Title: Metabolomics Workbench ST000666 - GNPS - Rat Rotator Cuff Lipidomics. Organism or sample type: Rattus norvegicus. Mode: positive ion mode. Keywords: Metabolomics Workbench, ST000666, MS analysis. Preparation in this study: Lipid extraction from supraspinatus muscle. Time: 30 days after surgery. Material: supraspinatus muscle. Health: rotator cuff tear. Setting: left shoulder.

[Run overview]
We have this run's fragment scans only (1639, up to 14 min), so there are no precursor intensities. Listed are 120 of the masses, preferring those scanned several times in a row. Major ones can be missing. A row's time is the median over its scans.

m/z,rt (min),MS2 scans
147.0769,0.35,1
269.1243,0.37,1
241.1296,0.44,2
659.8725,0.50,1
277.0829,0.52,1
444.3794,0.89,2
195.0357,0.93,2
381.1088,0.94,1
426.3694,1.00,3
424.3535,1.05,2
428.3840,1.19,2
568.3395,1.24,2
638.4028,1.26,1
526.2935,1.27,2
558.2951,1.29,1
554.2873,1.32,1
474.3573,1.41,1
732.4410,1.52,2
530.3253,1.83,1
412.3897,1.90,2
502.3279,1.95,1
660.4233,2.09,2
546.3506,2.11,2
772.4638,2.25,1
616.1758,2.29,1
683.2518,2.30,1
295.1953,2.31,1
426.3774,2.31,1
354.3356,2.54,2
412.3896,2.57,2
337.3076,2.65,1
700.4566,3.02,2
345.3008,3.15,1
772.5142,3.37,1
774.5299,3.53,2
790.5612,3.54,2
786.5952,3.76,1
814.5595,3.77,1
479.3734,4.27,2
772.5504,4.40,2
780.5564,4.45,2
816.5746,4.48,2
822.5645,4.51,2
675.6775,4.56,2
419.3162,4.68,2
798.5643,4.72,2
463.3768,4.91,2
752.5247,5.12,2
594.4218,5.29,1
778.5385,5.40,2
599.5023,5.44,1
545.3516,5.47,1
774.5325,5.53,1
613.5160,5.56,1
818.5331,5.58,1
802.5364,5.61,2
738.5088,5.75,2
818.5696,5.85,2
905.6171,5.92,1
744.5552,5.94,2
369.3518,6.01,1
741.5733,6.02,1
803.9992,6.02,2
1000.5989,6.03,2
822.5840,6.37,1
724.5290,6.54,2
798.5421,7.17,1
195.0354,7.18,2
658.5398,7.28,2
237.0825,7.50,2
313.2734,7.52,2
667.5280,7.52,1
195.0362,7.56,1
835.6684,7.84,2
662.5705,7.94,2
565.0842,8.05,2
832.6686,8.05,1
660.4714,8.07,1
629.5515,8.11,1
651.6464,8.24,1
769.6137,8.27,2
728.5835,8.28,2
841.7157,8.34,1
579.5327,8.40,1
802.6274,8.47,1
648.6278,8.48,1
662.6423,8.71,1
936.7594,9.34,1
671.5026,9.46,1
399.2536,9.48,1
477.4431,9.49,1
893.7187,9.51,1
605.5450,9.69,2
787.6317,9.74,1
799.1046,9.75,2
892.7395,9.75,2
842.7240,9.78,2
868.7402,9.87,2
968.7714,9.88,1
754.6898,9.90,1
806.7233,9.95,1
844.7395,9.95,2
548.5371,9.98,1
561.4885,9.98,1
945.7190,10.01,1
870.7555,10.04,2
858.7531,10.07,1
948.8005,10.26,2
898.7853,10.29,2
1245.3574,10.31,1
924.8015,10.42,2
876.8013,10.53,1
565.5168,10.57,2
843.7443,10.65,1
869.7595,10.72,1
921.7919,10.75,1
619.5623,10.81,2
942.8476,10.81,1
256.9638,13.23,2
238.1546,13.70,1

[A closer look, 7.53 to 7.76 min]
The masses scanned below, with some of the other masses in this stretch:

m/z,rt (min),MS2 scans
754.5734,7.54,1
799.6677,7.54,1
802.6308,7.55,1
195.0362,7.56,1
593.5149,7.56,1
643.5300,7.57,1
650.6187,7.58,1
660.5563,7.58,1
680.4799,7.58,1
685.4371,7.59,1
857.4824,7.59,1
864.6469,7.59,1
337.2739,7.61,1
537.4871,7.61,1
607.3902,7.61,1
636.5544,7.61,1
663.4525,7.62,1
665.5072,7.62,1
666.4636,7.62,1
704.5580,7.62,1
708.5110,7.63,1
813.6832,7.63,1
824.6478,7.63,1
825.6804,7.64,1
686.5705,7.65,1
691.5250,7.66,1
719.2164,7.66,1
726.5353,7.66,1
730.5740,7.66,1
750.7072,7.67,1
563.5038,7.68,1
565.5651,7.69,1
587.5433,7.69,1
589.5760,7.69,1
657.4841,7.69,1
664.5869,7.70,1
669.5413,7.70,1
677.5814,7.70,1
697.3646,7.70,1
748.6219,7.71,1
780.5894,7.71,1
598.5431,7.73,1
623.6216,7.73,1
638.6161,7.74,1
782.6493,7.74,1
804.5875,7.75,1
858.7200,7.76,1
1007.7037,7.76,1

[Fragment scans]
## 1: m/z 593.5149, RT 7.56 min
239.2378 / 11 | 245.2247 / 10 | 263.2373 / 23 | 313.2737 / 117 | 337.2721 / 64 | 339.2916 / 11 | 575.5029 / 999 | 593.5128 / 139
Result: C37H69O5+; most likely C37H68O5 as [M+H]+. No structure assigned. Class: Glycerolipids.
Peaks: 593.5128 C37H69O5+ (precursor); 575.5029 C37H67O4+ (loss of H2O); 337.2721 C21H37O3+; 313.2737 C19H37O3+

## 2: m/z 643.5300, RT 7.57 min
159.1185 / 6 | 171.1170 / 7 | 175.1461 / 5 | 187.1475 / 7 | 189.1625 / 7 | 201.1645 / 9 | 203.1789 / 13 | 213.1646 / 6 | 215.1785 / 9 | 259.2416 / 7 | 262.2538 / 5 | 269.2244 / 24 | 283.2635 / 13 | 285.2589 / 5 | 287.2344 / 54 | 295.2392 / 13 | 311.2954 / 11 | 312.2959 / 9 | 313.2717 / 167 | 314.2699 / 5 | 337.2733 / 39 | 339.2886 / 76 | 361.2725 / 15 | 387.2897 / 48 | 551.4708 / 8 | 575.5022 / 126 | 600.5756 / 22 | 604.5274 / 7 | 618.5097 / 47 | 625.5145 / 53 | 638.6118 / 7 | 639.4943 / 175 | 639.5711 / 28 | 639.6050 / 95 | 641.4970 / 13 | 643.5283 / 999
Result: The ion is C41H71O5+. This scan alone may not settle the call.

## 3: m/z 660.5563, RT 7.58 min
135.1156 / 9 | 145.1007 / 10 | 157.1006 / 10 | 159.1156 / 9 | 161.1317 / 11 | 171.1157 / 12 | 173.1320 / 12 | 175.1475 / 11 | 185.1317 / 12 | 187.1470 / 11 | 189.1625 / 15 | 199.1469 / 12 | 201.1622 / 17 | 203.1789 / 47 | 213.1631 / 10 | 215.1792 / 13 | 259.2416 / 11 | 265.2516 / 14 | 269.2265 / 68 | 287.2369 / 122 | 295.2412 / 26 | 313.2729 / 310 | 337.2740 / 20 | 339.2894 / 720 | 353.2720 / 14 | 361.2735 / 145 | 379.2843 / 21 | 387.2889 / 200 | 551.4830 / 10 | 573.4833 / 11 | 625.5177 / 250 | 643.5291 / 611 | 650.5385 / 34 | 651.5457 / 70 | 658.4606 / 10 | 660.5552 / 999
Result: Level 3: DG 38:5 | C41H70O5 | [M+NH4]+.
Peaks: 660.5552 C41H74NO5+ (precursor); 643.5291 C41H71O5+ (loss of NH3); 625.5177 C41H69O4+ (loss of H2O + NH3); 387.2889 C25H39O3+; 361.2735 C23H37O3+; 339.2894 C21H39O3+; 313.2729 C19H37O3+; 287.2369 C20H31O+; 269.2265 C20H29+; 203.1789 C15H23+

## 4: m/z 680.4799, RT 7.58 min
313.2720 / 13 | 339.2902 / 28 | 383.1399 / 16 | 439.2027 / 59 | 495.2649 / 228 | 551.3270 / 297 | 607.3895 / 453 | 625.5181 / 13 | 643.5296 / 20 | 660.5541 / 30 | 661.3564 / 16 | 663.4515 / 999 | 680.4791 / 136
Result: Likely Tris(2,4-di-tert-butylphenyl)phosphate, CC(C)(C)c1ccc(OP(=O)(Oc2ccc(C(C)(C)C)cc2C(C)(C)C)Oc2ccc(C(C)(C)C)cc2C(C)(C)C)c(C(C)(C)C)c1 (C42H63O4P, [M+NH4]+).
Ranked candidates for C42H63O4P [M+NH4]+: Tris(2,4-di-tert-butylphenyl)phosphate, CC(C)(C)c1ccc(OP(=O)(Oc2ccc(C(C)(C)C)cc2C(C)(C)C)Oc2ccc(C(C)(C)C)cc2C(C)(C)C)c(C(C)(C)C)c1: 0.73; tris(3,5-ditert-butylphenyl) phosphate, CC(C)(C)c1cc(OP(=O)(Oc2cc(C(C)(C)C)cc(C(C)(C)C)c2)Oc2cc(C(C)(C)C)cc(C(C)(C)C)c2)cc(C(C)(C)C)c1: 0.04; something else: 0.23
Peaks: 680.4791 C42H67NO4P+ (precursor); 663.4515 C42H64O4P+ (loss of NH3); 607.3895 C38H56O4P+ (loss of C4H11N); 551.3270 C34H48O4P+; 495.2649 C30H40O4P+; 439.2027 C26H32O4P+

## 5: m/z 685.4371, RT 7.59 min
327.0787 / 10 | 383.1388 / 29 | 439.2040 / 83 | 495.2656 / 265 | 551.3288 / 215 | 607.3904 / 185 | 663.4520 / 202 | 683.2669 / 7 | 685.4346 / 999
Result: Comes out with scan 4, and together they fit one molecule, C42H63O4P, as [M+NH4]+ there and [M+Na]+ here. [M+Na]+ of C42H63O4P; best candidate, uncertain: Tris(2,4-di-tert-butylphenyl)phosphate, CC(C)(C)c1ccc(OP(=O)(Oc2ccc(C(C)(C)C)cc2C(C)(C)C)Oc2ccc(C(C)(C)C)cc2C(C)(C)C)c(C(C)(C)C)c1.
Ranked candidates for C42H63O4P [M+Na]+: Tris(2,4-di-tert-butylphenyl)phosphate, CC(C)(C)c1ccc(OP(=O)(Oc2ccc(C(C)(C)C)cc2C(C)(C)C)Oc2ccc(C(C)(C)C)cc2C(C)(C)C)c(C(C)(C)C)c1: 0.63; tris(3,5-ditert-butylphenyl) phosphate, CC(C)(C)c1cc(OP(=O)(Oc2cc(C(C)(C)C)cc(C(C)(C)C)c2)Oc2cc(C(C)(C)C)cc(C(C)(C)C)c2)cc(C(C)(C)C)c1: 0.05; something else: 0.32
Peaks: 685.4346 C42H63NaO4P+ (precursor); 439.2040 C26H32O4P+

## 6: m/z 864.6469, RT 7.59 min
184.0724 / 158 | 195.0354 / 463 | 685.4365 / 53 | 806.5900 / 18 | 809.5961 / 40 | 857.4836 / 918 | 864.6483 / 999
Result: Ion formula probably C50H91NO8P+.

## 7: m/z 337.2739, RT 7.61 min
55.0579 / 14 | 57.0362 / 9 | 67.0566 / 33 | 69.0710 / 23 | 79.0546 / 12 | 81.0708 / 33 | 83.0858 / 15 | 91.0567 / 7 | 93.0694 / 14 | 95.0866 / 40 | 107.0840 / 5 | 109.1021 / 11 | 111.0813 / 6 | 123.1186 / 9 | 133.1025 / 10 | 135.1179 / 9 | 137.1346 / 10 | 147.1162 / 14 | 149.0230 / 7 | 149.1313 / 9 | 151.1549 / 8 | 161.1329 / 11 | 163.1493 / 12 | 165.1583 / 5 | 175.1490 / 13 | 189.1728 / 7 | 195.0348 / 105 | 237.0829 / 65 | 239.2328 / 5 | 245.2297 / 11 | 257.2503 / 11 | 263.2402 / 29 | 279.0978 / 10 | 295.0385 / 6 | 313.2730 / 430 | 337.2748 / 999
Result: Ion formula probably C21H37O3+. Possibly formed in the source.

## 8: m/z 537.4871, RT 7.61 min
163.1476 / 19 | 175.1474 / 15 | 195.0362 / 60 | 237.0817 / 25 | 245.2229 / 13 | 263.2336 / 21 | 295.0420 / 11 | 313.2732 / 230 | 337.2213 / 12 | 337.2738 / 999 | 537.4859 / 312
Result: Ion formula probably C34H65O4+.
Peaks: 537.4859 C34H65O4+ (precursor); 337.2738 C21H37O3+; 313.2732 C19H37O3+

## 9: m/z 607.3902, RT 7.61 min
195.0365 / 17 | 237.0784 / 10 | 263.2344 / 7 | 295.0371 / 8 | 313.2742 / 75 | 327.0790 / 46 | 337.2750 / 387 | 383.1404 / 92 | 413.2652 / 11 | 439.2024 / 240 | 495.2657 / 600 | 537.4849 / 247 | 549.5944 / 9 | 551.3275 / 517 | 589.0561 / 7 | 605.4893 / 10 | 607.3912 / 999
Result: Ion formula probably C38H56O4P+. This scan alone may not settle the call.
Peaks: 607.3912 C38H56O4P+ (precursor); 551.3275 C34H48O4P+ (loss of C4H8); 495.2657 C30H40O4P+; 439.2024 C26H32O4P+; 383.1404 C22H24O4P+

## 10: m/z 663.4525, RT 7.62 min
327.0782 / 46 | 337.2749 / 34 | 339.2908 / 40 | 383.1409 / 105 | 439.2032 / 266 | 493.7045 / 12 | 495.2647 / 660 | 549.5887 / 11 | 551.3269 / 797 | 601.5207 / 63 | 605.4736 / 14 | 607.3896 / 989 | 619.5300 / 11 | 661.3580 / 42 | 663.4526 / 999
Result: Appears at about the same time as scan 4, and together they fit one molecule, C42H63O4P, as [M+NH4]+ there and [M+H]+ here. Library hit: Tris(2,4-di-tert-butylphenyl)phosphate; C42H63O4P; [M+H]+; CC(C)(C)c1ccc(OP(=O)(Oc2ccc(C(C)(C)C)cc2C(C)(C)C)Oc2ccc(C(C)(C)C)cc2C(C)(C)C)c(C(C)(C)C)c1.
Peaks: 663.4526 C42H64O4P+ (precursor); 607.3896 C38H56O4P+ (loss of C4H8); 551.3269 C34H48O4P+; 495.2647 C30H40O4P+; 439.2032 C26H32O4P+; 383.1409 C22H24O4P+

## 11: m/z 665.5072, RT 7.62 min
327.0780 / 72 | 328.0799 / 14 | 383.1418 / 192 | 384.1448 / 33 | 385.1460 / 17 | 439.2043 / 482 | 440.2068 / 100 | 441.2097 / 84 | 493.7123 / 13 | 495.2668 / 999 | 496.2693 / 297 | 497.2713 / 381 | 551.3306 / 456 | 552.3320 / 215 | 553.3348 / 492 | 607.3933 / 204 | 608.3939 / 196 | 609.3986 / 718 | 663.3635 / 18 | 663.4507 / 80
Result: Ion formula probably C41H70NaO5+. This ion alone may not settle the call. Much of the strong signal is not assigned to this ion.

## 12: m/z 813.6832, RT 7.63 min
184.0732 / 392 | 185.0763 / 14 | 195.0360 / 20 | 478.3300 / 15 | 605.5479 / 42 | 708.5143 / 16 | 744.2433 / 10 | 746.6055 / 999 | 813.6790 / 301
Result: The ion is C47H94N2O6P+.

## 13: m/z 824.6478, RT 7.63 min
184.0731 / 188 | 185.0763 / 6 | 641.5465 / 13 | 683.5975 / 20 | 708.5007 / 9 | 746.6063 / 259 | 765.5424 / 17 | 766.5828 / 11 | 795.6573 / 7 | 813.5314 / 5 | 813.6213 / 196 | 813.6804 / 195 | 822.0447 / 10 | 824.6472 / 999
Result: Ion formula probably C48H91NO7P+. This scan alone may not settle the call.
Peaks: 824.6472 C48H91NO7P+ (precursor); 746.6063 C42H85NO7P+ (loss of C6H6); 683.5975 C45H79O4+

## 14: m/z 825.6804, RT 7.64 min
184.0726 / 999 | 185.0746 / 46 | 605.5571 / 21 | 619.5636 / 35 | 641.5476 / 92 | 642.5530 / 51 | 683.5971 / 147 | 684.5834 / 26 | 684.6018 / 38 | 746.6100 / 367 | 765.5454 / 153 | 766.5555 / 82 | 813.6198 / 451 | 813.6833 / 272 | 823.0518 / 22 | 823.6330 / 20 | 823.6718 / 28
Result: The ion is best explained as C48H94N2O6P+.
Peaks: 746.6100 C45H83N2O4P+•

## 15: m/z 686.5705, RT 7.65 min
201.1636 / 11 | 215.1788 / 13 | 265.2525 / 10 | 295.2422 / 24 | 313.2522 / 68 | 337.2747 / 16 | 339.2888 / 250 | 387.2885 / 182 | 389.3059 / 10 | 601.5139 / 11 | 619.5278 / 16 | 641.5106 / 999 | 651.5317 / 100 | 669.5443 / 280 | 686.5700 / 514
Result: diacylglycerol; DG 18:1_22:5; C43H72O5; [M+NH4]+.
Peaks: 686.5700 C43H76NO5+ (precursor); 669.5443 C43H73O5+ (loss of NH3); 651.5317 C43H71O4+ (loss of H2O + NH3); 641.5106 C41H69O5+ (loss of C2H7N); 387.2885 C25H39O3+; 339.2888 C21H39O3+; 313.2522 C22H33O+

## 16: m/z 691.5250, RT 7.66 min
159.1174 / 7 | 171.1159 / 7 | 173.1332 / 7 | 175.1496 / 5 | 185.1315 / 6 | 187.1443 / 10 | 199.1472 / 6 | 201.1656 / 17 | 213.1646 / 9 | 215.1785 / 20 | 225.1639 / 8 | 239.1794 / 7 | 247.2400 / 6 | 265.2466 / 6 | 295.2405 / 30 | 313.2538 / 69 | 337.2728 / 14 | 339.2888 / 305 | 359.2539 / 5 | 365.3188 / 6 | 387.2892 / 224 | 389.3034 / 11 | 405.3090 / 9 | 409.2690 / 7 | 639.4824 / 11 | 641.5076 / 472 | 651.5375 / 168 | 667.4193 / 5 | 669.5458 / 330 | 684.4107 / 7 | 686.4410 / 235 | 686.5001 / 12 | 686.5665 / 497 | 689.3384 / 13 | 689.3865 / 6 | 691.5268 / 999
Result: Comes out with scan 15, and the two masses fit one molecule, C43H72O5, as [M+NH4]+ there and [M+Na]+ here. So this ion is probably C43H72NaO5+.

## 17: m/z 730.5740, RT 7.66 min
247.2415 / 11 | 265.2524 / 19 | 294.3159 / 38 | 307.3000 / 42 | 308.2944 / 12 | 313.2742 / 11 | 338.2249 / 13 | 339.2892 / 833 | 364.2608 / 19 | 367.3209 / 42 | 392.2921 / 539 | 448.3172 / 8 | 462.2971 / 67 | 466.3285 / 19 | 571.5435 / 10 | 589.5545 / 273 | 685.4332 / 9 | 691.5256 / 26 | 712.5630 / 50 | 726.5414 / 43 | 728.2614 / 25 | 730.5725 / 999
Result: The ion is C41H81NO7P+.
Peaks: 730.5725 C41H81NO7P+ (precursor); 712.5630 C41H79NO6P+ (loss of H2O); 589.5545 C39H73O3+; 462.2971 C23H45NO6P+; 392.2921 C20H43NO4P+; 367.3209 C23H43O3+; 339.2892 C21H39O3+; 307.3000 C21H39O+; 294.3159 C20H40N+

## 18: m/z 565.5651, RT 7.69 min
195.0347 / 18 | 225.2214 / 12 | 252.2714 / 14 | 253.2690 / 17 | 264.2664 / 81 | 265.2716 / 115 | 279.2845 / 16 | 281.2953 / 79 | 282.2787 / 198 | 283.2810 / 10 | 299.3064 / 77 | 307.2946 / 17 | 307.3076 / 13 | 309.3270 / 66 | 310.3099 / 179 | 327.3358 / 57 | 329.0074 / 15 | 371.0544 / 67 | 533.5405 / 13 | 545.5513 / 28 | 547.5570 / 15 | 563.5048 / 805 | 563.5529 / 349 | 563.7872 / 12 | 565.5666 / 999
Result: Ion formula probably C36H73N2O2+. The call may need more than this one scan.

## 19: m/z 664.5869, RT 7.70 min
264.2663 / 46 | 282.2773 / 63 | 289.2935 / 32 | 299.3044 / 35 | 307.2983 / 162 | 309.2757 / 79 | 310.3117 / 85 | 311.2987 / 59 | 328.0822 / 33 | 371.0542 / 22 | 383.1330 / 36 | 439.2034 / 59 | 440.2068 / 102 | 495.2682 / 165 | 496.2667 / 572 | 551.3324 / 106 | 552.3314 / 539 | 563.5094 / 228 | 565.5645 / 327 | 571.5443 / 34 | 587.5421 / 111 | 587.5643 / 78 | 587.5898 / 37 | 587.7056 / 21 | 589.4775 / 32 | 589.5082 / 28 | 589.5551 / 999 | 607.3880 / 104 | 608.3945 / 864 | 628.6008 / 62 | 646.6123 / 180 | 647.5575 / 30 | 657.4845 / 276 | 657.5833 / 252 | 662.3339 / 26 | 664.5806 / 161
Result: Ion formula probably C41H78NO5+.

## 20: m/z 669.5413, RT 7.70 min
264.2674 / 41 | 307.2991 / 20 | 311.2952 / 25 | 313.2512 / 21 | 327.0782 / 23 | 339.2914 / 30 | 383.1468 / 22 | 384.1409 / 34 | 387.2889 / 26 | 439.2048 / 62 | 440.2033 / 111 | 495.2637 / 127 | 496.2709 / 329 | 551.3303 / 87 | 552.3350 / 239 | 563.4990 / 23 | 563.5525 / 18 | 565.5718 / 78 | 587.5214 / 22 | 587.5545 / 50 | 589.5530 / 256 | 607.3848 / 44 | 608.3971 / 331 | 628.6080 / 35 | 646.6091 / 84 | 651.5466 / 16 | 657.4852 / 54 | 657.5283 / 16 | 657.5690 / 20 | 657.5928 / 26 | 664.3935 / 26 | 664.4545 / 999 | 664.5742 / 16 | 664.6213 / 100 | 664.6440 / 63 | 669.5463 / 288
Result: Appears at about the same time as scan 15, and together they fit one molecule, C43H72O5, as [M+NH4]+ there and [M+H]+ here. That would make the ion C43H73O5+.

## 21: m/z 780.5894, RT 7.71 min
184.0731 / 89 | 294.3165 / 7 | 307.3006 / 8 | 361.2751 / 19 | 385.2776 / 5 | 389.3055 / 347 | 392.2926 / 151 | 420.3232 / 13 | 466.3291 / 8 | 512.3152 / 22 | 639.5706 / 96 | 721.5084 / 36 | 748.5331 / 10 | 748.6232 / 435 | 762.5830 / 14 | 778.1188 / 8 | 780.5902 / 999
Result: The ion is C45H83NO7P+.
Peaks: 780.5902 C45H83NO7P+ (precursor); 639.5706 C43H75O3+; 512.3152 C27H47NO6P+; 389.3055 C25H41O3+; 361.2751 C23H37O3+

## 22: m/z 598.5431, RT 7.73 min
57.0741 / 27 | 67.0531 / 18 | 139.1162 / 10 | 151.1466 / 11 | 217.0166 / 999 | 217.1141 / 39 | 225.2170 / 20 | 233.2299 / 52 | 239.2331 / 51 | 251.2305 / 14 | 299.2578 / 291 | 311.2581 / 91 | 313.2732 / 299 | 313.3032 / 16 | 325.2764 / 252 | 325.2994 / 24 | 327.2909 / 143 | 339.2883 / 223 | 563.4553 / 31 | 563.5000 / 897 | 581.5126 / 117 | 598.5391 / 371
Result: The ion is C36H72NO5+.

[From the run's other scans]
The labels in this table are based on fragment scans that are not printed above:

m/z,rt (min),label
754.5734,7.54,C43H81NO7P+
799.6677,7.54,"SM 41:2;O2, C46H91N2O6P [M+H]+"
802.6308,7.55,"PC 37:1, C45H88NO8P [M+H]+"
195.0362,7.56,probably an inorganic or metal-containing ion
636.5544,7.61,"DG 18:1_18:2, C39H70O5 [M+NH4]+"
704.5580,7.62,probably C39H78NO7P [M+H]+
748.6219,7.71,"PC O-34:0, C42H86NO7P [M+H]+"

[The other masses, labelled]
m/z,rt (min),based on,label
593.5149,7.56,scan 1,probably C37H68O5 [M+H]+
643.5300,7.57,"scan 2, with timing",probably [M+H]+ of the molecule that gives 660.5563 (DG 38:5)
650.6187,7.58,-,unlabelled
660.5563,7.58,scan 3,"DG 38:5, C41H70O5 [M+NH4]+"
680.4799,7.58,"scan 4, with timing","probably [M+NH4]+ of the molecule that gives 663.4525 (putatively Tris(2,4-di-tert-butylphenyl)phosphate), usually a lab contaminant"
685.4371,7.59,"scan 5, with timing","probably [M+Na]+ of the molecule that gives 663.4525 (putatively Tris(2,4-di-tert-butylphenyl)phosphate), usually a lab contaminant"
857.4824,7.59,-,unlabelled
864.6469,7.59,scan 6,tentatively C50H91NO8P+
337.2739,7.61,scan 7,tentatively C21H37O3+
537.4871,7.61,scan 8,tentatively C34H65O4+
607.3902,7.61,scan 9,tentatively C38H56O4P+
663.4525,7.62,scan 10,"putatively Tris(2,4-di-tert-butylphenyl)phosphate, C42H63O4P [M+H]+, usually a lab contaminant"
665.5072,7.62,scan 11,tentatively C41H70NaO5+ (the spectrum may be mixed)
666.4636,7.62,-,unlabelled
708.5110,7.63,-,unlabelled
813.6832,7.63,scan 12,probably C47H94N2O6P+
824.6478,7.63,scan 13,tentatively C48H91NO7P+
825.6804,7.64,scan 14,C48H94N2O6P+
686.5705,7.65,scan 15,"DG 18:1_22:5, C43H72O5 [M+NH4]+"
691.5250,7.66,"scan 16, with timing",probably [M+Na]+ of the molecule that gives 686.5705 (DG 18:1_22:5)
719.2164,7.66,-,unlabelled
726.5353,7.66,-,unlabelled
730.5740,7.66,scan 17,C41H81NO7P+
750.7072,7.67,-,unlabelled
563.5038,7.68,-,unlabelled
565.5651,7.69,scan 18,tentatively C36H73N2O2+
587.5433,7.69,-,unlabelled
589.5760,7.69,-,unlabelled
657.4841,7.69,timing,probably [M+K]+ of the molecule that gives 636.5544 (DG 18:1_18:2)
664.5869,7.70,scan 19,tentatively C41H78NO5+
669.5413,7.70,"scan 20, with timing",probably [M+H]+ of the molecule that gives 686.5705 (DG 18:1_22:5)
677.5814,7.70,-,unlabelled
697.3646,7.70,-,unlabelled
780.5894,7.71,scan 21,C45H83NO7P+
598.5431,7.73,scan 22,probably C36H72NO5+
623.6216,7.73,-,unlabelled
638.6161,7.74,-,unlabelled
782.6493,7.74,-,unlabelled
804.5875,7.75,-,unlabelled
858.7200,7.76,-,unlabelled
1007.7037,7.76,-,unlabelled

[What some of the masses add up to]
- At 7.58 min, 2 masses probably come from one molecule, DG 38:5 (C41H70O5): 660.5563 [M+NH4]+ and 643.5300 [M+H]+.
- At 7.61 min, 2 masses probably come from one molecule, DG 18:1_18:2 (C39H70O5): 636.5544 [M+NH4]+ and 657.4841 [M+K]+.
- At 7.62 min, 3 masses probably come from one molecule, putatively Tris(2,4-di-tert-butylphenyl)phosphate (C42H63O4P), usually a lab contaminant: 663.4525 [M+H]+, 685.4371 [M+Na]+ and 680.4799 [M+NH4]+.
- At 7.65 min, 3 masses probably come from one molecule, DG 18:1_22:5 (C43H72O5): 686.5705 [M+NH4]+, 669.5413 [M+H]+ and 691.5250 [M+Na]+.